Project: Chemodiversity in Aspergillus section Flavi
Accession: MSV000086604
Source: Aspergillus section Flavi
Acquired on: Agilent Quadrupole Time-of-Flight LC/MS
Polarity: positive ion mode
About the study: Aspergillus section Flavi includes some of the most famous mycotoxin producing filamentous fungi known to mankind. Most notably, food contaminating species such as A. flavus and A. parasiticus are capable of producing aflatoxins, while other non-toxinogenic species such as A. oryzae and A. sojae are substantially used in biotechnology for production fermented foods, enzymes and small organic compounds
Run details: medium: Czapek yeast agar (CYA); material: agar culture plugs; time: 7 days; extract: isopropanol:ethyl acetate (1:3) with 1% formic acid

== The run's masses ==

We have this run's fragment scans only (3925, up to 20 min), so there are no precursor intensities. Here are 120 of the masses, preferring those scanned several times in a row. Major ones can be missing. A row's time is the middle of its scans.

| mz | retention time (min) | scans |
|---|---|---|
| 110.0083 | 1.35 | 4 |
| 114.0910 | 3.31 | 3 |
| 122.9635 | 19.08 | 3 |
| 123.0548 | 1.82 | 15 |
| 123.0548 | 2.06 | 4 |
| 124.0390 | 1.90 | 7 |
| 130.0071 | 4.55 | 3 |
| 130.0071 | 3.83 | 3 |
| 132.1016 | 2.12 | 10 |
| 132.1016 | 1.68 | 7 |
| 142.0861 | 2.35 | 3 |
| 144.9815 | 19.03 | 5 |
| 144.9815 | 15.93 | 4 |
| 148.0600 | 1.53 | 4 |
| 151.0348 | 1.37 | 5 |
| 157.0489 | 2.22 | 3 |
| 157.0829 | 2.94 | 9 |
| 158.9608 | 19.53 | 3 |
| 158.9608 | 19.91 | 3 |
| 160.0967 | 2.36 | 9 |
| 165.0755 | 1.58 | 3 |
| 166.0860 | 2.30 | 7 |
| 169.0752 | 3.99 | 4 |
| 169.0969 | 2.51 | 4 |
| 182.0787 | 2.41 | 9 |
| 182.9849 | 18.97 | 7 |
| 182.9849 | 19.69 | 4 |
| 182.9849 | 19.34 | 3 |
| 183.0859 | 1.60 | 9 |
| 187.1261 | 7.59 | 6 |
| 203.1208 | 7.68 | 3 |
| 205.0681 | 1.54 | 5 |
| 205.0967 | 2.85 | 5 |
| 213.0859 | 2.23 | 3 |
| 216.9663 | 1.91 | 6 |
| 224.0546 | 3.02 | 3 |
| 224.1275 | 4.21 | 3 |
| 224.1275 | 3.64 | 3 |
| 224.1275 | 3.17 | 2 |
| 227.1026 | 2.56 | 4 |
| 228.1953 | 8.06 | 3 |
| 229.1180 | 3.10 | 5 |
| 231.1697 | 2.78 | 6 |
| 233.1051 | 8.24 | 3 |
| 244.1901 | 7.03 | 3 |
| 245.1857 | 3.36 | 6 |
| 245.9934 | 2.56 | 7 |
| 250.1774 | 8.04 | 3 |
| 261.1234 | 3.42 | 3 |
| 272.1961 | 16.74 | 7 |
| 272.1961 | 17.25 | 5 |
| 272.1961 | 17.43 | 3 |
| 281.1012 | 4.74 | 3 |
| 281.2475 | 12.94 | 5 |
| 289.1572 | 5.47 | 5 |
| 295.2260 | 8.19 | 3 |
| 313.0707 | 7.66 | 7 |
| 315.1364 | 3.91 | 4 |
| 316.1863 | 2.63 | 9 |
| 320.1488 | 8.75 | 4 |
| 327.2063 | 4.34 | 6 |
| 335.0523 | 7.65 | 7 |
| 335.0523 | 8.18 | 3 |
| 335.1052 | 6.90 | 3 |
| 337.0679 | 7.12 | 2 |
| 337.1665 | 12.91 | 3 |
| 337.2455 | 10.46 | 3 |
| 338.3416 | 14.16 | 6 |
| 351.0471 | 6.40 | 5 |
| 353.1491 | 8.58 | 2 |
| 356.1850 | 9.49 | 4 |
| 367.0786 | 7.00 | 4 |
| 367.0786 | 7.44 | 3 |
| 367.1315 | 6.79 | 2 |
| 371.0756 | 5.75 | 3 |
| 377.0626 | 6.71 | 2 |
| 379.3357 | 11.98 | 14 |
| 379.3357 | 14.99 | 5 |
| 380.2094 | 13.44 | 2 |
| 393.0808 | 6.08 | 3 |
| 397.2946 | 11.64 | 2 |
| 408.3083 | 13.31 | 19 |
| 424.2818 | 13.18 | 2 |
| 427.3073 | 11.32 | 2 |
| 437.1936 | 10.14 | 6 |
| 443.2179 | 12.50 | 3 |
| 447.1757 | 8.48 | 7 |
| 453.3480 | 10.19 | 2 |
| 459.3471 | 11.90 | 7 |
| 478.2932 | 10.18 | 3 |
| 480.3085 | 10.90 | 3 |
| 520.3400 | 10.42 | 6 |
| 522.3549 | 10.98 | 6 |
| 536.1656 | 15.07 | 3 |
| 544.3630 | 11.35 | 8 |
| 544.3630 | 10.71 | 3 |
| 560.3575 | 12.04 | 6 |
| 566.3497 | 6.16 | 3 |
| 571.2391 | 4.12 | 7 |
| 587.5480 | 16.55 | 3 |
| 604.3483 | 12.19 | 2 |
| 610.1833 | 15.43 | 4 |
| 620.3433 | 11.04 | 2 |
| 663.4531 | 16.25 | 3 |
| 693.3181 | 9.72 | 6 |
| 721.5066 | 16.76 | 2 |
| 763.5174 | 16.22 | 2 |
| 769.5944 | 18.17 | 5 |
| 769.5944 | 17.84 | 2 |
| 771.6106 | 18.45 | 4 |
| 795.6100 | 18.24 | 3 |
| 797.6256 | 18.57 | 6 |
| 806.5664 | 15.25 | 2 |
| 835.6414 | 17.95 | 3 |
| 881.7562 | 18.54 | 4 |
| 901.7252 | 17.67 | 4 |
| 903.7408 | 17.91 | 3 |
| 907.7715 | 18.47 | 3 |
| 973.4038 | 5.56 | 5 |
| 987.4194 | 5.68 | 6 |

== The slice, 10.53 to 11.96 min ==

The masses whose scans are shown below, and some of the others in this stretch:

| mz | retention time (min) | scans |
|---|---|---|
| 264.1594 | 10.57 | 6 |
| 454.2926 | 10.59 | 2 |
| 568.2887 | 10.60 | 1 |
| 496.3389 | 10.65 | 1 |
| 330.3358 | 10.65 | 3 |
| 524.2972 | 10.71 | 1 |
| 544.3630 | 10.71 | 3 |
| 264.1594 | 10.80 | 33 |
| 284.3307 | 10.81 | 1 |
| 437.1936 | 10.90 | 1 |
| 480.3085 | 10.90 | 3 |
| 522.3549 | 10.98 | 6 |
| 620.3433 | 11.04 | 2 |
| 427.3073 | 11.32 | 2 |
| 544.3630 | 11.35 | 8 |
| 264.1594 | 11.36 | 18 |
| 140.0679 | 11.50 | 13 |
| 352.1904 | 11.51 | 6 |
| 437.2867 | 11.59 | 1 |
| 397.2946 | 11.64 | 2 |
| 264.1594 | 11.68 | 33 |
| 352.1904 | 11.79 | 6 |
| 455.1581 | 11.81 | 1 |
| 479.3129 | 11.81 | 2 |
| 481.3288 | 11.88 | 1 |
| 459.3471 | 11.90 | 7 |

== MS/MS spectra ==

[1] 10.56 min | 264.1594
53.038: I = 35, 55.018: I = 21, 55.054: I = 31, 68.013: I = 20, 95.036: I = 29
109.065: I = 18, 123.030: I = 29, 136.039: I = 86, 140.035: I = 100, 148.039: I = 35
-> Ion C15H22NO3+, likely [M+H]+ of C15H21NO3; structure open.
Chance of each structure for C15H21NO3 [M+H]+: Pyridoxatin, C=CC1CC(C)CC(C)C1c1c(O)ccn(O)c1=O: 0.32 | something else: 0.68
Peak formulas, by exact mass: 53.038 C4H5+ | 55.018 C3H3O+ | 55.054 C4H7+ | 68.013 C3H2NO+ | 95.036 C5H5NO+• | 109.065 C7H9O+ | 136.039 C7H6NO2+ | 140.035 C6H6NO3+ | 148.039 C8H6NO2+

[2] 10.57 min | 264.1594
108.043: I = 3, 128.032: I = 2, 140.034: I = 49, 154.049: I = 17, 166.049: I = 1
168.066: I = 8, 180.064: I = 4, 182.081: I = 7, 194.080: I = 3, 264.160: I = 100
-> Ion C15H22NO3+, likely [M+H]+ of C15H21NO3; structure open. A better scan would help confirm this.
Chance of each structure for C15H21NO3 [M+H]+: Pyridoxatin, C=CC1CC(C)CC(C)C1c1c(O)ccn(O)c1=O: 0.23 | something else: 0.77
Peak formulas, by exact mass: 140.034 C6H6NO3+ | 154.049 C7H8NO3+ | 182.081 C9H12NO3+ | 194.080 C10H12NO3+ | 264.160 C15H22NO3+ (precursor)

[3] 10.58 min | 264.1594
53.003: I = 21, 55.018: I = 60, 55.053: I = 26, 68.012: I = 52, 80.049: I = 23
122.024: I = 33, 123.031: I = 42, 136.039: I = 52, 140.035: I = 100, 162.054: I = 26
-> Ion C15H22NO3+, likely [M+H]+ of C15H21NO3; structure open.
Chance of each structure for C15H21NO3 [M+H]+: Pyridoxatin, C=CC1CC(C)CC(C)C1c1c(O)ccn(O)c1=O: 0.48 | C=C(C)C1CCC(C)CC1c1c(O)ccn(O)c1=O: 0.06 | CC1CCC2C(C1)c1c(ccn(O)c1=O)OC2(C)C: 0.06 | something else: 0.40
Peak formulas, by exact mass: 53.003 C3HO+ | 55.018 C3H3O+ | 55.053 C4H7+ | 68.012 C3H2NO+ | 80.049 C5H6N+ | 123.031 C6H5NO2+• | 136.039 C7H6NO2+ | 162.054 C9H8NO2+

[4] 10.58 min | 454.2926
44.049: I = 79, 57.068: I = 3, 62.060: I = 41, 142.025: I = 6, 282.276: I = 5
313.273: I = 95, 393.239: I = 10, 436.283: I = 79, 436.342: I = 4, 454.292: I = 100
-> Fragments are those of a lysophosphatidylethanolamine. Mass fits LPE 16:0, C21H44NO7P, as [M+H]+. The spectrum gives chain length, not branching or attachment site.
Peak formulas, by exact mass: 44.049 C2H6N+ | 62.060 C2H8NO+ | 142.025 C2H9NO4P+ | 313.273 C19H37O3+ | 393.239 C19H38O6P+ | 436.283 C21H43NO6P+ | 454.292 C21H45NO7P+ (precursor)

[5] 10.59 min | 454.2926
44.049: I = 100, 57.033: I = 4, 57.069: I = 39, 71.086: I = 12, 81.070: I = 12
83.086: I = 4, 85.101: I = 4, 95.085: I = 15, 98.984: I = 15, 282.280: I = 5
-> A weak lead: LPE 16:0, C21H44NO7P, [M+H]+.
Peak formulas, by exact mass: 44.049 C2H6N+ | 57.033 C3H5O+ | 57.069 C4H9+ | 71.086 C5H11+ | 81.070 C6H9+ | 95.085 C7H11+ | 98.984 H4O4P+

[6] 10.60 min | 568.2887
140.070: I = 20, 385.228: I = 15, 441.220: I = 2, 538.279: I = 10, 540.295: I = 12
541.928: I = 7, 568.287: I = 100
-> Losses from the precursor: CO to 540.295, CH2O to 538.279. No formula scored well. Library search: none.

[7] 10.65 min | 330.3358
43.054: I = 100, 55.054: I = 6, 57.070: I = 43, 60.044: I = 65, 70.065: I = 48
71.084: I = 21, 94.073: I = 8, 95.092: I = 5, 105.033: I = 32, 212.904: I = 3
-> Ion formula probably C20H44NO2+.
Peak formulas, by exact mass: 43.054 C3H7+ | 55.054 C4H7+ | 57.070 C4H9+ | 60.044 C2H6NO+ | 70.065 C4H8N+

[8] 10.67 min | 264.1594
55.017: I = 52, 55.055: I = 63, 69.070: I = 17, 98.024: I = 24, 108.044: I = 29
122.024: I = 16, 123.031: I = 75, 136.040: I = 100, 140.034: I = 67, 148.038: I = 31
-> Ion C15H22NO3+, likely [M+H]+ of C15H21NO3; structure open.
Chance of each structure for C15H21NO3 [M+H]+: Pyridoxatin, C=CC1CC(C)CC(C)C1c1c(O)ccn(O)c1=O: 0.48 | C=C(C)C1CCC(C)CC1c1c(O)ccn(O)c1=O: 0.06 | CC1CCC2C(C1)c1c(ccn(O)c1=O)OC2(C)C: 0.06 | something else: 0.40
Peak formulas, by exact mass: 55.017 C3H3O+ | 55.055 C4H7+ | 69.070 C5H9+ | 98.024 C4H4NO2+ | 108.044 C6H6NO+ | 122.024 C6H4NO2+ | 123.031 C6H5NO2+• | 136.040 C7H6NO2+ | 140.034 C6H6NO3+ | 148.038 C8H6NO2+

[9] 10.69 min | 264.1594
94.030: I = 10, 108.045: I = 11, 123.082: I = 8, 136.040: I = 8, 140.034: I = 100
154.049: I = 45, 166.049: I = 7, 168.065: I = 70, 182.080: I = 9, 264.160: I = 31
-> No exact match. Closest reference: 2-hydroxy-6,6a,8,10-tetramethyl-6,7,8,9,10,10a-hexahydroisochromeno[4,3-c]pyridin-1-one, CC1CC(C)C2c3c(ccn(O)c3=O)OC(C)C2(C)C1 ([M+H]+ 278.1751), shifted by -14.0157 (-CH2). Formula C15H21NO3, [M+H]+. The formula is firmer than the structure.
Peak formulas, by exact mass: 136.040 C7H6NO2+ | 140.034 C6H6NO3+ | 154.049 C7H8NO3+ | 166.049 C8H8NO3+ | 168.065 C8H10NO3+ | 182.080 C9H12NO3+ | 264.160 C15H22NO3+ (precursor)

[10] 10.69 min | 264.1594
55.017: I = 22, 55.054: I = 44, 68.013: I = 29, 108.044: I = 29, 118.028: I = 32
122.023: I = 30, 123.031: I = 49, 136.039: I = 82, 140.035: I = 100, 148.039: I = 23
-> Ion C15H22NO3+, likely [M+H]+ of C15H21NO3; structure open.
Chance of each structure for C15H21NO3 [M+H]+: Pyridoxatin, C=CC1CC(C)CC(C)C1c1c(O)ccn(O)c1=O: 0.48 | C=C(C)C1CCC(C)CC1c1c(O)ccn(O)c1=O: 0.06 | CC1CCC2C(C1)c1c(ccn(O)c1=O)OC2(C)C: 0.06 | something else: 0.40
Peak formulas, by exact mass: 55.054 C4H7+ | 68.013 C3H2NO+ | 108.044 C6H6NO+ | 118.028 C7H4NO+ | 122.023 C6H4NO2+ | 123.031 C6H5NO2+• | 136.039 C7H6NO2+ | 140.035 C6H6NO3+ | 148.039 C8H6NO2+

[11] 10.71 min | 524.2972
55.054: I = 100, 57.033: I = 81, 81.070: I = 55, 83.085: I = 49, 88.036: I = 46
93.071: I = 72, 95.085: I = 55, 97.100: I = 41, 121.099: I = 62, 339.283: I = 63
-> Ion formula probably C24H47NO9P+.
Peak formulas, by exact mass: 55.054 C4H7+ | 57.033 C3H5O+ | 81.070 C6H9+ | 83.085 C6H11+ | 93.071 C7H9+ | 95.085 C7H11+ | 97.100 C7H13+

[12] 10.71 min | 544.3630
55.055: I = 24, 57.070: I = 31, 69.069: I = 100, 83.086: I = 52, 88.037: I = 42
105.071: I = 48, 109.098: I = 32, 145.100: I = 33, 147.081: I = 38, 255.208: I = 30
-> Composition C32H50NO6+; not identified further.
Peak formulas, by exact mass: 55.055 C4H7+ | 57.070 C4H9+ | 69.069 C5H9+ | 83.086 C6H11+ | 145.100 C11H13+ | 147.081 C10H11O+

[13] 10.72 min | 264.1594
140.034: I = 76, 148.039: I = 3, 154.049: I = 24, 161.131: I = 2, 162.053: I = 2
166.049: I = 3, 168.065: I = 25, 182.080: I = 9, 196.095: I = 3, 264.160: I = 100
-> Ion C15H22NO3+, likely [M+H]+ of C15H21NO3; structure open.
Chance of each structure for C15H21NO3 [M+H]+: Pyridoxatin, C=CC1CC(C)CC(C)C1c1c(O)ccn(O)c1=O: 0.38 | CC1CCC2C(C1)c1c(ccn(O)c1=O)OC2(C)C: 0.11 | C=C(C)C1CCC(C)CC1c1c(O)ccn(O)c1=O: 0.07 | CC1CC(C)C2c3c(ccn(O)c3=O)OC(C)C2C1 (in silico): 0.05 | something else: 0.39
Peak formulas, by exact mass: 140.034 C6H6NO3+ | 154.049 C7H8NO3+ | 168.065 C8H10NO3+ | 182.080 C9H12NO3+ | 264.160 C15H22NO3+ (precursor)

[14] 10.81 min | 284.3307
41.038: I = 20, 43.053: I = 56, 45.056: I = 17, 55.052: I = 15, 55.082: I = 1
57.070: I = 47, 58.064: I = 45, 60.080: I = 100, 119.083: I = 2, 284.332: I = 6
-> Tentatively cetrimonium, CCCCCCCCCCCCCCCC[N+](C)(C)C or a related isomer (C19H42N, [M]+).
Peak formulas, by exact mass: 41.038 C3H5+ | 43.053 C3H7+ | 57.070 C4H9+ | 60.080 C3H10N+ | 284.332 C19H42N+ (precursor)

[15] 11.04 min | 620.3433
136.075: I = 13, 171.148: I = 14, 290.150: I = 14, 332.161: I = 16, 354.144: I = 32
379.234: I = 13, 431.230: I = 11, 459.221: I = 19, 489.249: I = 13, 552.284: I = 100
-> Ion C34H46N5O6+, likely [M+H]+ of C34H45N5O6; structure open. Class: Carboxylic acids and derivatives.
Peak formulas, by exact mass: 136.075 C8H10NO+ | 171.148 C9H19N2O+ | 290.150 C15H20N3O3+ | 354.144 C19H20N3O4+ | 459.221 C23H31N4O6+ | 489.249 C28H33N4O4+

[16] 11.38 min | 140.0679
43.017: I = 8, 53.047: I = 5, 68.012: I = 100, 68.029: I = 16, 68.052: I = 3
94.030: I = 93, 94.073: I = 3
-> Composition C5H11NNaO2+; not identified further. A better scan would help confirm this. Much of the strong signal is not assigned to this ion.

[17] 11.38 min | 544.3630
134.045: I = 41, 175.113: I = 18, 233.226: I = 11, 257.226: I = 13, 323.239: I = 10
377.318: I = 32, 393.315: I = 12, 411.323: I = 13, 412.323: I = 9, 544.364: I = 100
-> Ion formula probably C32H50NO6+.
Peak formulas, by exact mass: 134.045 C4H8NO4+ | 233.226 C17H29+ | 257.226 C19H29+ | 377.318 C28H41+ | 393.315 C28H41O+ | 411.323 C28H43O2+ | 544.364 C32H50NO6+ (precursor)

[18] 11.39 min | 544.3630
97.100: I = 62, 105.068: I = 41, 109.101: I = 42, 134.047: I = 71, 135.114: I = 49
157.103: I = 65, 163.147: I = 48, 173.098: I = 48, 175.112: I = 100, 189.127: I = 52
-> Ion formula probably C32H50NO6+.

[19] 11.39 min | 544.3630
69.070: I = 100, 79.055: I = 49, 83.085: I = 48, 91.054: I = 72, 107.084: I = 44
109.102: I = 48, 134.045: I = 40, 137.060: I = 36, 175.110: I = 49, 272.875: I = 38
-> Ion formula probably C32H50NO6+.
Peak formulas, by exact mass: 69.070 C5H9+ | 79.055 C6H7+ | 83.085 C6H11+ | 91.054 C7H7+ | 109.102 C8H13+ | 134.045 C4H8NO4+ | 137.060 C8H9O2+

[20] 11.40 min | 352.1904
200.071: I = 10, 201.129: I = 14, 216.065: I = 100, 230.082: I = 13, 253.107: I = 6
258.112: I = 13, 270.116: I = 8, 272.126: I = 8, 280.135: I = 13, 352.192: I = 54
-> Ion formula probably C22H26NO3+. A better scan would help confirm this.
Peak formulas, by exact mass: 200.071 C12H10NO2+ | 216.065 C12H10NO3+ | 258.112 C15H16NO3+ | 352.192 C22H26NO3+ (precursor)

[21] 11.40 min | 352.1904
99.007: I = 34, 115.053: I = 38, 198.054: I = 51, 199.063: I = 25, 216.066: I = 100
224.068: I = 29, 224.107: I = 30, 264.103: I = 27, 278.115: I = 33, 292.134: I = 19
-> Ion formula probably C22H26NO3+. A better scan would help confirm this.

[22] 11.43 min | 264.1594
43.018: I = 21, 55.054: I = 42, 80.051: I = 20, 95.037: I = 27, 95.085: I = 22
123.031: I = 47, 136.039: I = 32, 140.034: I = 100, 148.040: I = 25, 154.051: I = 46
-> Ion C15H22NO3+, likely [M+H]+ of C15H21NO3; structure open. Class: Pyridines and derivatives.
Chance of each structure for C15H21NO3 [M+H]+: Pyridoxatin, C=CC1CC(C)CC(C)C1c1c(O)ccn(O)c1=O: 0.38 | CC1CCCC(CCn2cc(C(=O)O)ccc2=O)C1: 0.03 | something else: 0.59
Peak formulas, by exact mass: 43.018 C2H3O+ | 55.054 C4H7+ | 95.037 C5H5NO+• | 95.085 C7H11+ | 123.031 C6H5NO2+• | 136.039 C7H6NO2+ | 140.034 C6H6NO3+

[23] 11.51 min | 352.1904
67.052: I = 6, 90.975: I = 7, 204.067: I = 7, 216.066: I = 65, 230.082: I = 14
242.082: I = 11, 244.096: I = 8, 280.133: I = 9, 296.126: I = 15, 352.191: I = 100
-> Composition C22H26NO3+; not identified further. A better scan would help confirm this.
Peak formulas, by exact mass: 216.066 C12H10NO3+ | 244.096 C14H14NO3+ | 280.133 C18H18NO2+ | 352.191 C22H26NO3+ (precursor)

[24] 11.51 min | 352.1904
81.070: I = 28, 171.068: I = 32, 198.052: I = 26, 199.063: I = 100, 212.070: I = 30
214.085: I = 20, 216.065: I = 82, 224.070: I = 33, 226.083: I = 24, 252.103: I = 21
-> Ion formula probably C22H26NO3+.
Peak formulas, by exact mass: 81.070 C6H9+ | 171.068 C11H9NO+• | 212.070 C13H10NO2+ | 214.085 C13H12NO2+ | 216.065 C12H10NO3+ | 224.070 C14H10NO2+

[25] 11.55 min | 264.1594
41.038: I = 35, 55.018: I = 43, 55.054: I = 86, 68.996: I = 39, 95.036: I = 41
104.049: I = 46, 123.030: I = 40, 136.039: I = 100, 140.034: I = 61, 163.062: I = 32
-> Ion C15H22NO3+, likely [M+H]+ of C15H21NO3; structure open.
Chance of each structure for C15H21NO3 [M+H]+: Pyridoxatin, C=CC1CC(C)CC(C)C1c1c(O)ccn(O)c1=O: 0.48 | C=C(C)C1CCC(C)CC1c1c(O)ccn(O)c1=O: 0.06 | CC1CCC2C(C1)c1c(ccn(O)c1=O)OC2(C)C: 0.06 | something else: 0.40
Peak formulas, by exact mass: 41.038 C3H5+ | 55.018 C3H3O+ | 55.054 C4H7+ | 95.036 C5H5NO+• | 104.049 C7H6N+ | 123.030 C6H5NO2+• | 136.039 C7H6NO2+ | 140.034 C6H6NO3+ | 163.062 C9H9NO2+•

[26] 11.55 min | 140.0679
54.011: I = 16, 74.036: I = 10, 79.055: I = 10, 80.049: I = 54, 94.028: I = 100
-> Composition C5H11NNaO2+; not identified further. A better scan would help confirm this. Much of the strong signal is not assigned to this ion.

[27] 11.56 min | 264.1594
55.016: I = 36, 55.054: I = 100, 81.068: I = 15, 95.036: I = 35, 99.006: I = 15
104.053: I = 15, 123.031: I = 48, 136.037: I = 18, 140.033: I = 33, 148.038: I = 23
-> Ion C15H22NO3+, likely [M+H]+ of C15H21NO3; structure open. A better scan would help confirm this.
Chance of each structure for C15H21NO3 [M+H]+: Pyridoxatin, C=CC1CC(C)CC(C)C1c1c(O)ccn(O)c1=O: 0.35 | CC1CCC2C(C1)c1c(ccn(O)c1=O)OC2(C)C: 0.10 | C=C(C)C1CCC(C)CC1c1c(O)ccn(O)c1=O: 0.07 | CC1CC(C)C2c3c(ccn(O)c3=O)OC(C)C2C1 (in silico): 0.04 | something else: 0.44
Peak formulas, by exact mass: 55.054 C4H7+ | 95.036 C5H5NO+• | 123.031 C6H5NO2+• | 140.033 C6H6NO3+

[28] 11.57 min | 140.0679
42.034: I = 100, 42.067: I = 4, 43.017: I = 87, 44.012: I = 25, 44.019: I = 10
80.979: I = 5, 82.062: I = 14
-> Ion C5H11NNaO2+, likely [M+Na]+ of C5H11NO2; structure open. A better scan would help confirm this.
Peak formulas, by exact mass: 42.034 C2H4N+ | 43.017 C2H3O+ | 44.012 CH2NO+ | 82.062 C3H9NNa+

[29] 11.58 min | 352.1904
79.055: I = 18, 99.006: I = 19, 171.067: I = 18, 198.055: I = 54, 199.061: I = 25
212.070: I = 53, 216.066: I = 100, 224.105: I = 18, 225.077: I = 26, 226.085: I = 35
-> Ion formula probably C22H26NO3+.
Peak formulas, by exact mass: 79.055 C6H7+ | 171.067 C11H9NO+• | 198.055 C12H8NO2+ | 212.070 C13H10NO2+ | 216.066 C12H10NO3+ | 225.077 C14H11NO2+•

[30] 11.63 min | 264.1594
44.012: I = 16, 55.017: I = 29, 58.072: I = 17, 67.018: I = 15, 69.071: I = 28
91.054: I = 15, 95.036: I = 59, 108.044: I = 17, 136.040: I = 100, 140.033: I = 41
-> Ion C15H22NO3+, likely [M+H]+ of C15H21NO3; structure open.
Peak formulas, by exact mass: 44.012 CH2NO+ | 55.017 C3H3O+ | 67.018 C4H3O+ | 91.054 C7H7+ | 95.036 C5H5NO+• | 108.044 C6H6NO+ | 136.040 C7H6NO2+ | 140.033 C6H6NO3+

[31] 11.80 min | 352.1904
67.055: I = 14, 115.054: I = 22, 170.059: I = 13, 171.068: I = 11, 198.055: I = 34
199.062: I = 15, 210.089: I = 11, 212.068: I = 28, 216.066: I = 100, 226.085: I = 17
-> Ion formula probably C22H26NO3+.
Peak formulas, by exact mass: 67.055 C5H7+ | 115.054 C9H7+ | 170.059 C11H8NO+ | 171.068 C11H9NO+• | 198.055 C12H8NO2+ | 199.062 C12H9NO2+• | 216.066 C12H10NO3+ | 226.085 C14H12NO2+

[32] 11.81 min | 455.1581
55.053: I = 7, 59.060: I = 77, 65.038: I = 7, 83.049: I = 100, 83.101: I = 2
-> Fragments with one fitting formula: 83.049 C5H7O+, 65.038 C5H5+, 59.060 C2H7N2+. No formula scored well. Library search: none.

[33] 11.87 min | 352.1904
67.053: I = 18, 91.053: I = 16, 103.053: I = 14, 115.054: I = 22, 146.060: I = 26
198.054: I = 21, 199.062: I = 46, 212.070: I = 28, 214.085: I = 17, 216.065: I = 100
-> Ion formula probably C22H26NO3+.
Peak formulas, by exact mass: 103.053 C8H7+ | 115.054 C9H7+ | 146.060 C9H8NO+ | 198.054 C12H8NO2+ | 199.062 C12H9NO2+• | 212.070 C13H10NO2+ | 214.085 C13H12NO2+ | 216.065 C12H10NO3+

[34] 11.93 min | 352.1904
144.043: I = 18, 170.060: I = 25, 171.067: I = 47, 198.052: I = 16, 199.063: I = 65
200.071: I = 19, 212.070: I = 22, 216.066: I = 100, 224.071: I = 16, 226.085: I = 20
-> Ion formula probably C22H26NO3+.
Peak formulas, by exact mass: 144.043 C9H6NO+ | 170.060 C11H8NO+ | 171.067 C11H9NO+• | 199.063 C12H9NO2+• | 200.071 C12H10NO2+ | 212.070 C13H10NO2+ | 216.066 C12H10NO3+ | 226.085 C14H12NO2+

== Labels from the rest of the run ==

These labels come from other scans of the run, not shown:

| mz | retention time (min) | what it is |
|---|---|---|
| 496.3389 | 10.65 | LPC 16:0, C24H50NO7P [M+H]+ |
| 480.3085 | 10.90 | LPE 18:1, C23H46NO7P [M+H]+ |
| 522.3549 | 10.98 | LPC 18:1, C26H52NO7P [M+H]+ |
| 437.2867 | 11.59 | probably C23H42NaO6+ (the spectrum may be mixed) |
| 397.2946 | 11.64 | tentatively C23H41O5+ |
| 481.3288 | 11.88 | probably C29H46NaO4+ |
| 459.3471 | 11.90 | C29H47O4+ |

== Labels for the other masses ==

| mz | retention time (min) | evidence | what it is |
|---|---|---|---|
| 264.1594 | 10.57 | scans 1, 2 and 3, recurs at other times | probably C15H21NO3 [M+H]+ (perhaps background, or a peak's tail) |
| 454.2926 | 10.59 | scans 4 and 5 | LPE 16:0, C21H44NO7P [M+H]+ |
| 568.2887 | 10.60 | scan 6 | unlabelled |
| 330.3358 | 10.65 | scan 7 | tentatively C20H44NO2+ |
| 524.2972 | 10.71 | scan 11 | tentatively C24H47NO9P+ |
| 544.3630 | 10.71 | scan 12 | C32H50NO6+ |
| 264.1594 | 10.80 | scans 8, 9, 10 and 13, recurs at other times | probably C15H21NO3 [M+H]+ (perhaps background, or a peak's tail) |
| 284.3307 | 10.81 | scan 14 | tentatively cetrimonium or an isomer, C19H42N [M]+, usually a lab contaminant |
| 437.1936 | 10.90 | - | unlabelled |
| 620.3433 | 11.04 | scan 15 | probably C34H45N5O6 [M+H]+ |
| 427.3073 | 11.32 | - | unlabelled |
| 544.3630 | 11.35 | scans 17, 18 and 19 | tentatively C32H50NO6+ |
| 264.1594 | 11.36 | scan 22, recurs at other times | probably C15H21NO3 [M+H]+ (perhaps background, or a peak's tail) |
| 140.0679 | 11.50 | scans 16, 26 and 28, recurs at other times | probably C5H11NO2 [M+Na]+ (perhaps background, or a peak's tail) |
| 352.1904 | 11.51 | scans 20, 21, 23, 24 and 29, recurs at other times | tentatively C22H26NO3+ (perhaps background, or a peak's tail) |
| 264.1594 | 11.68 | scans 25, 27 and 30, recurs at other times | probably C15H21NO3 [M+H]+ (perhaps background, or a peak's tail) |
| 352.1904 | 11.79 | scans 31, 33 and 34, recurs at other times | tentatively C22H26NO3+ (perhaps background, or a peak's tail) |
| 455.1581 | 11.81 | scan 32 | unlabelled |
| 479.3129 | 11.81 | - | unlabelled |